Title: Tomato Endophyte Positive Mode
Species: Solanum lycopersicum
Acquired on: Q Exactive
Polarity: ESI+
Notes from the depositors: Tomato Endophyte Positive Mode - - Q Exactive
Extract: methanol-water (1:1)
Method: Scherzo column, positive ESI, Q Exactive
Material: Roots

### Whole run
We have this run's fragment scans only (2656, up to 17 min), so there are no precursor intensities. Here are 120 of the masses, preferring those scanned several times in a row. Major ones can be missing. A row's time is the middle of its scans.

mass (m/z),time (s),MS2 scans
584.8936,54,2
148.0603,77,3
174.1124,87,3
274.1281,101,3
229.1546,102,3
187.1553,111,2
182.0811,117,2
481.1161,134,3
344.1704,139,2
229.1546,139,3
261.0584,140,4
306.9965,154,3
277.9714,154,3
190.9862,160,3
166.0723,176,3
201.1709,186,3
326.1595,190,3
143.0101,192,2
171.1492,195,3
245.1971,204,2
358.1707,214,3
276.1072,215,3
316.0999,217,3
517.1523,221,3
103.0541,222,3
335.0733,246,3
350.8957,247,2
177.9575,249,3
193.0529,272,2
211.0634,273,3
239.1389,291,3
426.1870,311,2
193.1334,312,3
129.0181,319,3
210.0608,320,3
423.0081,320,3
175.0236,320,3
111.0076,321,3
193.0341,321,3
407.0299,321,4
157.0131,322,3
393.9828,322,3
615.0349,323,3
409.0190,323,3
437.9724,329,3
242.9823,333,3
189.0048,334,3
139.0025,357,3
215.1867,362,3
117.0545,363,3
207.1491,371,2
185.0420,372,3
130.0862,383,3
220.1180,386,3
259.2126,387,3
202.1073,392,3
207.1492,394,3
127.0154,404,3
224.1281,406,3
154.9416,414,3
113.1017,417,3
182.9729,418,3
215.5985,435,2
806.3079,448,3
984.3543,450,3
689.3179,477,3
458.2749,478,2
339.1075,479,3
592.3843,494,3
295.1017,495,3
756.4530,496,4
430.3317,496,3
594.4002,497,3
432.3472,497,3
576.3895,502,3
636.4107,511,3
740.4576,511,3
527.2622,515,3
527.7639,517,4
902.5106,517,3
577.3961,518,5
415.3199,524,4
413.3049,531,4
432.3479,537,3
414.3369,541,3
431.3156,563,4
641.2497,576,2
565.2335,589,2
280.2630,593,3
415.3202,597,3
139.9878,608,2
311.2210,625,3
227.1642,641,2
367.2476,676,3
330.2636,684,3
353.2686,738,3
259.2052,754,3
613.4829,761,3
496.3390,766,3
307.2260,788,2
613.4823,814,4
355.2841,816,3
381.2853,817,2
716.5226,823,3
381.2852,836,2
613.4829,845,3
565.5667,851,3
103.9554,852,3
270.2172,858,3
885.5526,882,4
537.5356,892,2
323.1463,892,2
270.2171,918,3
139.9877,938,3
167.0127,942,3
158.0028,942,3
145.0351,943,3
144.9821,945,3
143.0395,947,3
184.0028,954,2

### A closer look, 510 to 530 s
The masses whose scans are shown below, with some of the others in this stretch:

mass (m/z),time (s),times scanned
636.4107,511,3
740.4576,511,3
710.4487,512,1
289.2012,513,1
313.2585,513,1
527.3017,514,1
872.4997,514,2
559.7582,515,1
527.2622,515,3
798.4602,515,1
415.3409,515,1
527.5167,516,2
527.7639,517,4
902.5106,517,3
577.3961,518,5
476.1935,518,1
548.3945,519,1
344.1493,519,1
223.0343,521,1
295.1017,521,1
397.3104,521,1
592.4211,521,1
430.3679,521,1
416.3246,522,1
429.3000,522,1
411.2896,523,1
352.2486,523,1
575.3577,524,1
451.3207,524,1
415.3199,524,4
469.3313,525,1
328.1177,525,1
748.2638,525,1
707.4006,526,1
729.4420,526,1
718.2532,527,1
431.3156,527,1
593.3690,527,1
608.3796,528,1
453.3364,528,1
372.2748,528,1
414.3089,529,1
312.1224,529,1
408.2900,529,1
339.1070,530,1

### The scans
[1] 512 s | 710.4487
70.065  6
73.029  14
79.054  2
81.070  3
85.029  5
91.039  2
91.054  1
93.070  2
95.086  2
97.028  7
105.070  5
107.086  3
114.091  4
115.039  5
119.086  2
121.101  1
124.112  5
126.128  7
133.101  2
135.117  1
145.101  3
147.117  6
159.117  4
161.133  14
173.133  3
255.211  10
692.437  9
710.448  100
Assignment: Tentatively CC1CCC2(NC1)OC1CC3C4CCC5CC(OC6OC(CO)C(OC7OCC(O)C(O)C7O)C(O)C6O)CCC5(C)C4CCC3(C)C1C2C or a related isomer (C38H63NO11, [M+H]+).
Structure candidates for C38H63NO11 [M+H]+, most likely first: 0.33 CC1CCC2(NC1)OC1CC3C4CCC5CC(OC6OC(CO)C(OC7OCC(O)C(O)C7O)C(O)C6O)CCC5(C)C4CCC3(C)C1C2C; 0.04 CC1CCC2(NC1)OC1CC3C4CCC5CC(OC6OC(CO)C(O)C(OC7OCC(O)C(O)C7O)C6O)CCC5(C)C4CCC3(C)C1C2C; 0.03 CC1CCC2(NC1)OC1CC3C4CCC5CC(OC6OC(COC7OCC(O)C(O)C7O)C(O)C(O)C6O)CCC5(C)C4CCC3(C)C1C2C; 0.60 other
Annotated peaks: m/z 70.065 C4H8N+; m/z 73.029 C3H5O2+; m/z 79.054 C6H7+; m/z 81.070 C6H9+; m/z 85.029 C4H5O2+; m/z 91.039 C3H7O3+; m/z 91.054 C7H7+; m/z 93.070 C7H9+; m/z 95.086 C7H11+; m/z 97.028 C5H5O2+; m/z 105.070 C8H9+; m/z 107.086 C8H11+; m/z 114.091 C6H12NO+; m/z 115.039 C5H7O3+; m/z 119.086 C9H11+; m/z 121.101 C9H13+; m/z 124.112 C8H14N+; m/z 126.128 C8H16N+; m/z 133.101 C10H13+; m/z 135.117 C10H15+; m/z 145.101 C11H13+; m/z 147.117 C11H15+; m/z 159.117 C12H15+; m/z 161.133 C12H17+; m/z 173.133 C13H17+; m/z 255.211 C19H27+; m/z 692.437 C38H62NO10+ (H2O lost); m/z 710.448 C38H64NO11+ (precursor)

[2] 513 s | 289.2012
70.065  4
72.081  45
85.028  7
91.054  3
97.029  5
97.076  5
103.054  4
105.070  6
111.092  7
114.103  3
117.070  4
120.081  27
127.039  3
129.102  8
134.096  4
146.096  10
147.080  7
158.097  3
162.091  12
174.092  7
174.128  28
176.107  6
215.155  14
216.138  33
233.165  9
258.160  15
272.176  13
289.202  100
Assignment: Ranked ion formulas (unconfirmed): C16H25N4O+, score 0.66. If right, neutral C16H24N4O, [M+H]+. Assuming C16H25N4O+: peaks explained: 272.176 C16H22N3O+, 258.160 C15H20N3O+, 233.165 C14H21N2O+, 216.138 C14H18NO+, 215.155 C14H19N2+, 176.107 C11H14NO+, 174.128 C12H16N+, 174.092 C11H12NO+, 162.091 C10H12NO+, 158.097 C11H12N+, 147.080 C10H11O+, 146.096 C10H12N+, 134.096 C9H12N+, 129.102 C6H13N2O+, 120.081 C8H10N+, 117.070 C9H9+, 114.103 C5H12N3+, 111.092 C6H11N2+, 105.070 C8H9+, 103.054 C8H7+, 97.076 C5H9N2+, 91.054 C7H7+, 72.081 C4H10N+, 70.065 C4H8N+. Neutral losses: NH3 to 272.176, CH5N to 258.160.

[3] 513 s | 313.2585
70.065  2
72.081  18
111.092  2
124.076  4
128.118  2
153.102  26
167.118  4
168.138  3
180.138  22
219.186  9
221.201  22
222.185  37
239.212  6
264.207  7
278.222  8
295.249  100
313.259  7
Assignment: Ranked ion formulas (unconfirmed): C16H33N4O2+, score 0.82. If right, neutral C16H32N4O2, [M+H]+. Assuming C16H33N4O2+: assigned ions: 295.249 C16H31N4O+, 278.222 C16H28N3O+, 264.207 C15H26N3O+, 239.212 C14H27N2O+, 222.185 C14H24NO+, 221.201 C14H25N2+, 219.186 C14H23N2+, 180.138 C11H18NO+, 167.118 C9H15N2O+, 153.102 C8H13N2O+, 72.081 C4H10N+. Neutral losses: H2O to 295.249.

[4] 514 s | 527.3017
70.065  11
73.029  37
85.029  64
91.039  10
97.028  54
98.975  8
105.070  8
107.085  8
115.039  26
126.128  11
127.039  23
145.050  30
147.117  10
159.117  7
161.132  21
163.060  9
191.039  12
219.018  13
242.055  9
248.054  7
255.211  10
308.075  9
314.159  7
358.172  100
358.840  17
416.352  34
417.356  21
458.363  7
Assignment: Low-mass fragments fit 161.132 C12H17+, 159.117 C12H15+, 147.117 C11H15+, 127.039 C6H7O3+, 126.128 C8H16N+, 115.039 C5H7O3+, 107.085 C8H11+, 105.070 C8H9+, 97.028 C5H5O2+, 91.039 C3H7O3+, 85.029 C4H5O2+, 73.029 C3H5O2+, 70.065 C4H8N+.

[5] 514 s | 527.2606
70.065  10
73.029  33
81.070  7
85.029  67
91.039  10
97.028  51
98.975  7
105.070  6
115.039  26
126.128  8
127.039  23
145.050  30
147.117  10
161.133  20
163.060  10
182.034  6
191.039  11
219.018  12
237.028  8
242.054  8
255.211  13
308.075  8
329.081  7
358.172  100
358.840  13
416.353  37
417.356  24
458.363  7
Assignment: Low-mass fragments fit 161.133 C12H17+, 147.117 C11H15+, 127.039 C6H7O3+, 126.128 C8H16N+, 115.039 C5H7O3+, 105.070 C8H9+, 97.028 C5H5O2+, 91.039 C3H7O3+, 85.029 C4H5O2+, 81.070 C6H9+, 73.029 C3H5O2+, 70.065 C4H8N+.

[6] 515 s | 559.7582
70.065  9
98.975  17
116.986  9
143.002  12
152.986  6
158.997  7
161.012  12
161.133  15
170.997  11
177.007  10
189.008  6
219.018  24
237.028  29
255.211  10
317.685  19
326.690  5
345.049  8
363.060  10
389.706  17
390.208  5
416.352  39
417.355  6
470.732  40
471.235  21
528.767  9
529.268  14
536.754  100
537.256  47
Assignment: Low-mass fragments fit 161.133 C12H17+, 70.065 C4H8N+.

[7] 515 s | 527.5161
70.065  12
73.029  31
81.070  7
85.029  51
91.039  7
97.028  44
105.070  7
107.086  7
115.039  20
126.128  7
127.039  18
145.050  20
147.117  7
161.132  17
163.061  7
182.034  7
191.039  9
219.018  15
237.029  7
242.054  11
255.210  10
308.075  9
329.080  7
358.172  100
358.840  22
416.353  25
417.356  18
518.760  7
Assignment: Low-mass fragments fit 161.132 C12H17+, 147.117 C11H15+, 127.039 C6H7O3+, 126.128 C8H16N+, 115.039 C5H7O3+, 107.086 C8H11+, 105.070 C8H9+, 97.028 C5H5O2+, 91.039 C3H7O3+, 85.029 C4H5O2+, 81.070 C6H9+, 73.029 C3H5O2+, 70.065 C4H8N+.

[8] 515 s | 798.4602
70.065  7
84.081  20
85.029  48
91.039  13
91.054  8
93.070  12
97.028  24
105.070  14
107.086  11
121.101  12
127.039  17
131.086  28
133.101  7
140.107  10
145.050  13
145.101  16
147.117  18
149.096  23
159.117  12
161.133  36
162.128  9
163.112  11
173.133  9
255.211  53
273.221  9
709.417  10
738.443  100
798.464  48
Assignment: Likely formula C41H67NO14 ([M+H]+, ion C41H68NO14+).
Annotated peaks: m/z 70.065 C4H8N+; m/z 84.081 C5H10N+; m/z 85.029 C4H5O2+; m/z 91.039 C3H7O3+; m/z 91.054 C7H7+; m/z 93.070 C7H9+; m/z 97.028 C5H5O2+; m/z 105.070 C8H9+; m/z 107.086 C8H11+; m/z 121.101 C9H13+; m/z 127.039 C6H7O3+; m/z 131.086 C10H11+; m/z 133.101 C10H13+; m/z 140.107 C8H14NO+; m/z 145.050 C6H9O4+; m/z 145.101 C11H13+; m/z 147.117 C11H15+; m/z 149.096 C10H13O+; m/z 159.117 C12H15+; m/z 161.133 C12H17+; m/z 162.128 C11H16N+; m/z 163.112 C11H15O+; m/z 173.133 C13H17+; m/z 255.211 C19H27+; m/z 273.221 C19H29O+; m/z 709.417 C38H61O12+ (C3H7NO2 lost); m/z 738.443 C39H64NO12+ (C2H4O2 lost); m/z 798.464 C41H68NO14+ (precursor)

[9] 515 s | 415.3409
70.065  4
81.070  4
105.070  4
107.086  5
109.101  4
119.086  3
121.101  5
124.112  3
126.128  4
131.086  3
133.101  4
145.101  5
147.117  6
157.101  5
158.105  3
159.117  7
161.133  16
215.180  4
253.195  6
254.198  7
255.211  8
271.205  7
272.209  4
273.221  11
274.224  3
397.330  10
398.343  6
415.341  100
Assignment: Ion formula probably C27H44NO2+. The selected precursor is its M+1 isotope peak.

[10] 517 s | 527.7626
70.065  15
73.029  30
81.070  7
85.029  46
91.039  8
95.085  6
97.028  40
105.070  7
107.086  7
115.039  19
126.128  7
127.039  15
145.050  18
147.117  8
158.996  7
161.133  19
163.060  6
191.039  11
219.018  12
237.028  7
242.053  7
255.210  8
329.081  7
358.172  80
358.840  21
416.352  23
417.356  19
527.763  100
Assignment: Low-mass fragments fit 161.133 C12H17+, 147.117 C11H15+, 127.039 C6H7O3+, 126.128 C8H16N+, 115.039 C5H7O3+, 107.086 C8H11+, 105.070 C8H9+, 97.028 C5H5O2+, 95.085 C7H11+, 91.039 C3H7O3+, 85.029 C4H5O2+, 81.070 C6H9+, 73.029 C3H5O2+, 70.065 C4H8N+.

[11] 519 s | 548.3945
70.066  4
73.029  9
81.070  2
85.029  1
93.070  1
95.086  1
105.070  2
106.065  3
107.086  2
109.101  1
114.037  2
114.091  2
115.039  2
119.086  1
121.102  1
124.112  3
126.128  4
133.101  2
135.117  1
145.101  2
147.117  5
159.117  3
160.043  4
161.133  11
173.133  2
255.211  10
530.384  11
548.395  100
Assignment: Ion formula C32H54NO6+; adduct and structure open.
Annotated peaks: m/z 70.066 C4H8N+; m/z 73.029 C3H5O2+; m/z 81.070 C6H9+; m/z 85.029 C4H5O2+; m/z 93.070 C7H9+; m/z 95.086 C7H11+; m/z 105.070 C8H9+; m/z 106.065 C7H8N+; m/z 107.086 C8H11+; m/z 109.101 C8H13+; m/z 114.091 C6H12NO+; m/z 115.039 C5H7O3+; m/z 119.086 C9H11+; m/z 121.102 C9H13+; m/z 124.112 C8H14N+; m/z 126.128 C8H16N+; m/z 133.101 C10H13+; m/z 135.117 C10H15+; m/z 145.101 C11H13+; m/z 147.117 C11H15+; m/z 159.117 C12H15+; m/z 161.133 C12H17+; m/z 173.133 C13H17+; m/z 255.211 C19H27+; m/z 530.384 C32H52NO5+ (H2O lost); m/z 548.395 C32H54NO6+ (precursor)

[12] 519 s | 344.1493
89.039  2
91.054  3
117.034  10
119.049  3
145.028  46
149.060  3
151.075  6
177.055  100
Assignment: [M+H]+ of n-feruloyl-3-methoxytyramine (C19H21NO5); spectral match. COc1cc(C=CC(O)=NCCc2ccc(O)c(OC)c2)ccc1O.
Annotated peaks: m/z 117.034 C8H5O+; m/z 119.049 C8H7O+; m/z 145.028 C9H5O2+; m/z 149.060 C9H9O2+; m/z 151.075 C9H11O2+; m/z 177.055 C10H9O3+

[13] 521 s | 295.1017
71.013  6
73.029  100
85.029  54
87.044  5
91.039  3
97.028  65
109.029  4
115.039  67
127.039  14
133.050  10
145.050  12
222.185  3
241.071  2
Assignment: Ion formula C11H19O9+; adduct and structure open.
Annotated peaks: m/z 71.013 C3H3O2+; m/z 73.029 C3H5O2+; m/z 85.029 C4H5O2+; m/z 87.044 C4H7O2+; m/z 97.028 C5H5O2+; m/z 115.039 C5H7O3+; m/z 127.039 C6H7O3+; m/z 133.050 C5H9O4+; m/z 145.050 C6H9O4+

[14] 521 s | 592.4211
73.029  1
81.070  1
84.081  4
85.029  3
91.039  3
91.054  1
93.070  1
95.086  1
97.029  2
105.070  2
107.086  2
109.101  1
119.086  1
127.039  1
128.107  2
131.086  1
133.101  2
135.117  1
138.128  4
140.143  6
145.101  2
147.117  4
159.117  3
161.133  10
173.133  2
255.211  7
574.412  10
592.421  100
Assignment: Likely formula C34H57NO7 ([M+H]+, ion C34H58NO7+).
Structure candidates for C34H57NO7 [M+H]+, most likely first: 0.17 CC1CCC2(OC3CC4C5CCC6CC(OC7OC(CO)C(O)C(O)C7O)CCC6(C)C5CCC4(C)C3C2C)N(C)C1 (in silico); 0.83 other
Annotated peaks: m/z 73.029 C3H5O2+; m/z 81.070 C6H9+; m/z 84.081 C5H10N+; m/z 85.029 C4H5O2+; m/z 91.039 C3H7O3+; m/z 91.054 C7H7+; m/z 93.070 C7H9+; m/z 95.086 C7H11+; m/z 97.029 C5H5O2+; m/z 105.070 C8H9+; m/z 107.086 C8H11+; m/z 109.101 C8H13+; m/z 119.086 C9H11+; m/z 127.039 C6H7O3+; m/z 128.107 C7H14NO+; m/z 131.086 C10H11+; m/z 133.101 C10H13+; m/z 135.117 C10H15+; m/z 138.128 C9H16N+; m/z 140.143 C9H18N+; m/z 145.101 C11H13+; m/z 147.117 C11H15+; m/z 159.117 C12H15+; m/z 161.133 C12H17+; m/z 173.133 C13H17+; m/z 255.211 C19H27+; m/z 574.412 C34H56NO6+ (H2O lost); m/z 592.421 C34H58NO7+ (precursor)

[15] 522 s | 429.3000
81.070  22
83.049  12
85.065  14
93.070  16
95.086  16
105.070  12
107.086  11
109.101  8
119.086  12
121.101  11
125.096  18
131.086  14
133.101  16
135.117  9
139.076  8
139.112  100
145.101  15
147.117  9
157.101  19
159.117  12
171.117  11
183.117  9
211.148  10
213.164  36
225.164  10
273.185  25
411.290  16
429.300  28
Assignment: Ion formula C27H41O4+; adduct and structure open.
Annotated peaks: m/z 81.070 C6H9+; m/z 83.049 C5H7O+; m/z 85.065 C5H9O+; m/z 93.070 C7H9+; m/z 95.086 C7H11+; m/z 105.070 C8H9+; m/z 107.086 C8H11+; m/z 109.101 C8H13+; m/z 119.086 C9H11+; m/z 121.101 C9H13+; m/z 125.096 C8H13O+; m/z 131.086 C10H11+; m/z 133.101 C10H13+; m/z 135.117 C10H15+; m/z 139.076 C8H11O2+; m/z 139.112 C9H15O+; m/z 145.101 C11H13+; m/z 147.117 C11H15+; m/z 157.101 C12H13+; m/z 159.117 C12H15+; m/z 171.117 C13H15+; m/z 183.117 C14H15+; m/z 211.148 C16H19+; m/z 213.164 C16H21+; m/z 225.164 C17H21+; m/z 273.185 C18H25O2+; m/z 411.290 C27H39O3+ (H2O lost); m/z 429.300 C27H41O4+ (precursor)

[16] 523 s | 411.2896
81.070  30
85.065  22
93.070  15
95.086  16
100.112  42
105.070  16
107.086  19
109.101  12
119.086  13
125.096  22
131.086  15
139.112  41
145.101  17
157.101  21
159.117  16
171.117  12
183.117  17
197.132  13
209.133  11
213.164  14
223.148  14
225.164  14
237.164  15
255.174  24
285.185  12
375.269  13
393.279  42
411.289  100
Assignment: Neutral losses: H2O to 393.279, 2 H2O to 375.269. Low-mass fragments fit 171.117 C13H15+, 159.117 C12H15+, 157.101 C12H13+, 145.101 C11H13+, 139.112 C9H15O+, 131.086 C10H11+, 125.096 C8H13O+, 119.086 C9H11+, 109.101 C8H13+, 107.086 C8H11+, 105.070 C8H9+, 100.112 C6H14N+, 95.086 C7H11+, 93.070 C7H9+, 85.065 C5H9O+, 81.070 C6H9+.

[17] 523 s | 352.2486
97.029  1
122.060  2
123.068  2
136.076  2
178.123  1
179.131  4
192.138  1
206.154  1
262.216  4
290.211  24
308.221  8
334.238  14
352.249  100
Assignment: Likely formula C20H33NO4 ([M+H]+, ion C20H34NO4+).
Annotated peaks: m/z 122.060 C7H8NO+; m/z 136.076 C8H10NO+; m/z 179.131 C11H17NO+•; m/z 192.138 C12H18NO+; m/z 262.216 C17H28NO+ (C3H6O3 lost); m/z 290.211 C18H28NO2+ (C2H6O2 lost); m/z 308.221 C18H30NO3+ (C2H4O lost); m/z 334.238 C20H32NO3+ (H2O lost); m/z 352.249 C20H34NO4+ (precursor)

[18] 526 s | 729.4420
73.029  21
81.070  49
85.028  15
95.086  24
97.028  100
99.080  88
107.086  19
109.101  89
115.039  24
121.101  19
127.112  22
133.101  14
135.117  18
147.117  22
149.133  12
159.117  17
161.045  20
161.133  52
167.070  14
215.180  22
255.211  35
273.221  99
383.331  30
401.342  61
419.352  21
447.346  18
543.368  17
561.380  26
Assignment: Ion formula probably C38H65O13+.
Annotated peaks: m/z 73.029 C3H5O2+; m/z 81.070 C6H9+; m/z 85.028 C4H5O2+; m/z 95.086 C7H11+; m/z 97.028 C5H5O2+; m/z 99.080 C6H11O+; m/z 107.086 C8H11+; m/z 109.101 C8H13+; m/z 115.039 C5H7O3+; m/z 121.101 C9H13+; m/z 127.112 C8H15O+; m/z 133.101 C10H13+; m/z 135.117 C10H15+; m/z 147.117 C11H15+; m/z 149.133 C11H17+; m/z 159.117 C12H15+; m/z 161.045 C6H9O5+; m/z 161.133 C12H17+; m/z 167.070 C9H11O3+; m/z 215.180 C16H23+; m/z 255.211 C19H27+; m/z 273.221 C19H29O+; m/z 383.331 C27H43O+; m/z 401.342 C27H45O2+; m/z 419.352 C27H47O3+; m/z 447.346 C28H47O4+; m/z 561.380 C33H53O7+

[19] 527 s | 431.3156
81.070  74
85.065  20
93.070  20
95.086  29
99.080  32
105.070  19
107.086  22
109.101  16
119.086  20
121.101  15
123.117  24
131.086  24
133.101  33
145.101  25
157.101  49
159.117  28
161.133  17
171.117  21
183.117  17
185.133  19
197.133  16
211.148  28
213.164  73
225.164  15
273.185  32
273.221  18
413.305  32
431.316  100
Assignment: Ion formula C27H43O4+; adduct and structure open.
Annotated peaks: m/z 81.070 C6H9+; m/z 85.065 C5H9O+; m/z 93.070 C7H9+; m/z 95.086 C7H11+; m/z 99.080 C6H11O+; m/z 105.070 C8H9+; m/z 107.086 C8H11+; m/z 109.101 C8H13+; m/z 119.086 C9H11+; m/z 121.101 C9H13+; m/z 123.117 C9H15+; m/z 131.086 C10H11+; m/z 133.101 C10H13+; m/z 145.101 C11H13+; m/z 157.101 C12H13+; m/z 159.117 C12H15+; m/z 161.133 C12H17+; m/z 171.117 C13H15+; m/z 183.117 C14H15+; m/z 185.133 C14H17+; m/z 197.133 C15H17+; m/z 211.148 C16H19+; m/z 213.164 C16H21+; m/z 225.164 C17H21+; m/z 273.185 C18H25O2+; m/z 273.221 C19H29O+; m/z 413.305 C27H41O3+ (H2O lost); m/z 431.316 C27H43O4+ (precursor)

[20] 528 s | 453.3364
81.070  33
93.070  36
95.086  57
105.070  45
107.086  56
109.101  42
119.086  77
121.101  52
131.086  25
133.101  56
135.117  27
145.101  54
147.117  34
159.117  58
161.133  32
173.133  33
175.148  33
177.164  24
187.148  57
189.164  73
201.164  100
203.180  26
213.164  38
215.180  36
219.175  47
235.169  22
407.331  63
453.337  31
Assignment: Ion formula C30H45O3+; adduct and structure open.
Annotated peaks: m/z 81.070 C6H9+; m/z 93.070 C7H9+; m/z 95.086 C7H11+; m/z 105.070 C8H9+; m/z 107.086 C8H11+; m/z 109.101 C8H13+; m/z 119.086 C9H11+; m/z 121.101 C9H13+; m/z 131.086 C10H11+; m/z 133.101 C10H13+; m/z 135.117 C10H15+; m/z 145.101 C11H13+; m/z 147.117 C11H15+; m/z 159.117 C12H15+; m/z 161.133 C12H17+; m/z 173.133 C13H17+; m/z 175.148 C13H19+; m/z 177.164 C13H21+; m/z 187.148 C14H19+; m/z 189.164 C14H21+; m/z 201.164 C15H21+; m/z 203.180 C15H23+; m/z 213.164 C16H21+; m/z 215.180 C16H23+; m/z 219.175 C15H23O+; m/z 235.169 C15H23O2+; m/z 407.331 C29H43O+ (CH2O2 lost); m/z 453.337 C30H45O3+ (precursor)

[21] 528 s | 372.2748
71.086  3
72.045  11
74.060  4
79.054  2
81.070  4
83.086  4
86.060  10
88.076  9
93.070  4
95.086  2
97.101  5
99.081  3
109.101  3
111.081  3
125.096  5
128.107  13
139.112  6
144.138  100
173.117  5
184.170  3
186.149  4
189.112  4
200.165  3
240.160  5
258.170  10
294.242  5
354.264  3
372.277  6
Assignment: Likely formula C20H37NO5 ([M+H]+, ion C20H38NO5+).
Annotated peaks: m/z 72.045 C3H6NO+; m/z 74.060 C3H8NO+; m/z 83.086 C6H11+; m/z 86.060 C4H8NO+; m/z 88.076 C4H10NO+; m/z 97.101 C7H13+; m/z 125.096 C8H13O+; m/z 128.107 C7H14NO+; m/z 139.112 C9H15O+; m/z 144.138 C8H18NO+; m/z 173.117 C9H17O3+; m/z 189.112 C9H17O4+; m/z 240.160 C13H22NO3+; m/z 258.170 C13H24NO4+; m/z 294.242 C18H32NO2+ (C2H6O3 lost); m/z 372.277 C20H38NO5+ (precursor)

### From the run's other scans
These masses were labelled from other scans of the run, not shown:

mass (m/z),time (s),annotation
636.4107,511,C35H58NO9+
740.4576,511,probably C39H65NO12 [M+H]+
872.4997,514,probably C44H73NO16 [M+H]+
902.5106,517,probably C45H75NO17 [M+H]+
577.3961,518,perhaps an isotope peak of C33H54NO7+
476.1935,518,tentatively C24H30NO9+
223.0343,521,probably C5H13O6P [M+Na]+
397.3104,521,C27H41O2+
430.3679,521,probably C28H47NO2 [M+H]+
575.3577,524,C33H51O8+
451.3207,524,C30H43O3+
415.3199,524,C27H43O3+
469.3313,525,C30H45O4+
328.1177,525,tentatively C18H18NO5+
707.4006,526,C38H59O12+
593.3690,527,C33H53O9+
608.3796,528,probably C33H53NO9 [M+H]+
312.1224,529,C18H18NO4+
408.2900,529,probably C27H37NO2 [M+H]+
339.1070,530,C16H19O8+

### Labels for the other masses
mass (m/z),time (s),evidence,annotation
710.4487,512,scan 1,"tentatively CC1CCC2(NC1)OC1CC3C4CCC5CC(OC6OC(CO)C(OC7OCC(O)C(O)C7O)C(O)C6O)CCC5(C)C4CCC3(C)C1C2C or an isomer, C38H63NO11 [M+H]+"
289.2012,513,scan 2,unknown
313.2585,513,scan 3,unknown
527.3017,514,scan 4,unknown
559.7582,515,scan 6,unknown
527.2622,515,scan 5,unknown
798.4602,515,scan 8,probably C41H67NO14 [M+H]+
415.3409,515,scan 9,perhaps an isotope peak of C27H44NO2+
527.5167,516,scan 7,unknown
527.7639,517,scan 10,unknown
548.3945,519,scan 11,C32H54NO6+
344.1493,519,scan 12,"putatively n-feruloyl-3-methoxytyramine, C19H21NO5 [M+H]+"
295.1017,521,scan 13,C11H19O9+
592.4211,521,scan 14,probably C34H57NO7 [M+H]+
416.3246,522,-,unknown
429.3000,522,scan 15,C27H41O4+
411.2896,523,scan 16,unknown
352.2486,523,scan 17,probably C20H33NO4 [M+H]+
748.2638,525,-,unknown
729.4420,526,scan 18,tentatively C38H65O13+
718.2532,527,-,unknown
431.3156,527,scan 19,C27H43O4+
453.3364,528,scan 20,C30H45O3+
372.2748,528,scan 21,probably C20H37NO5 [M+H]+
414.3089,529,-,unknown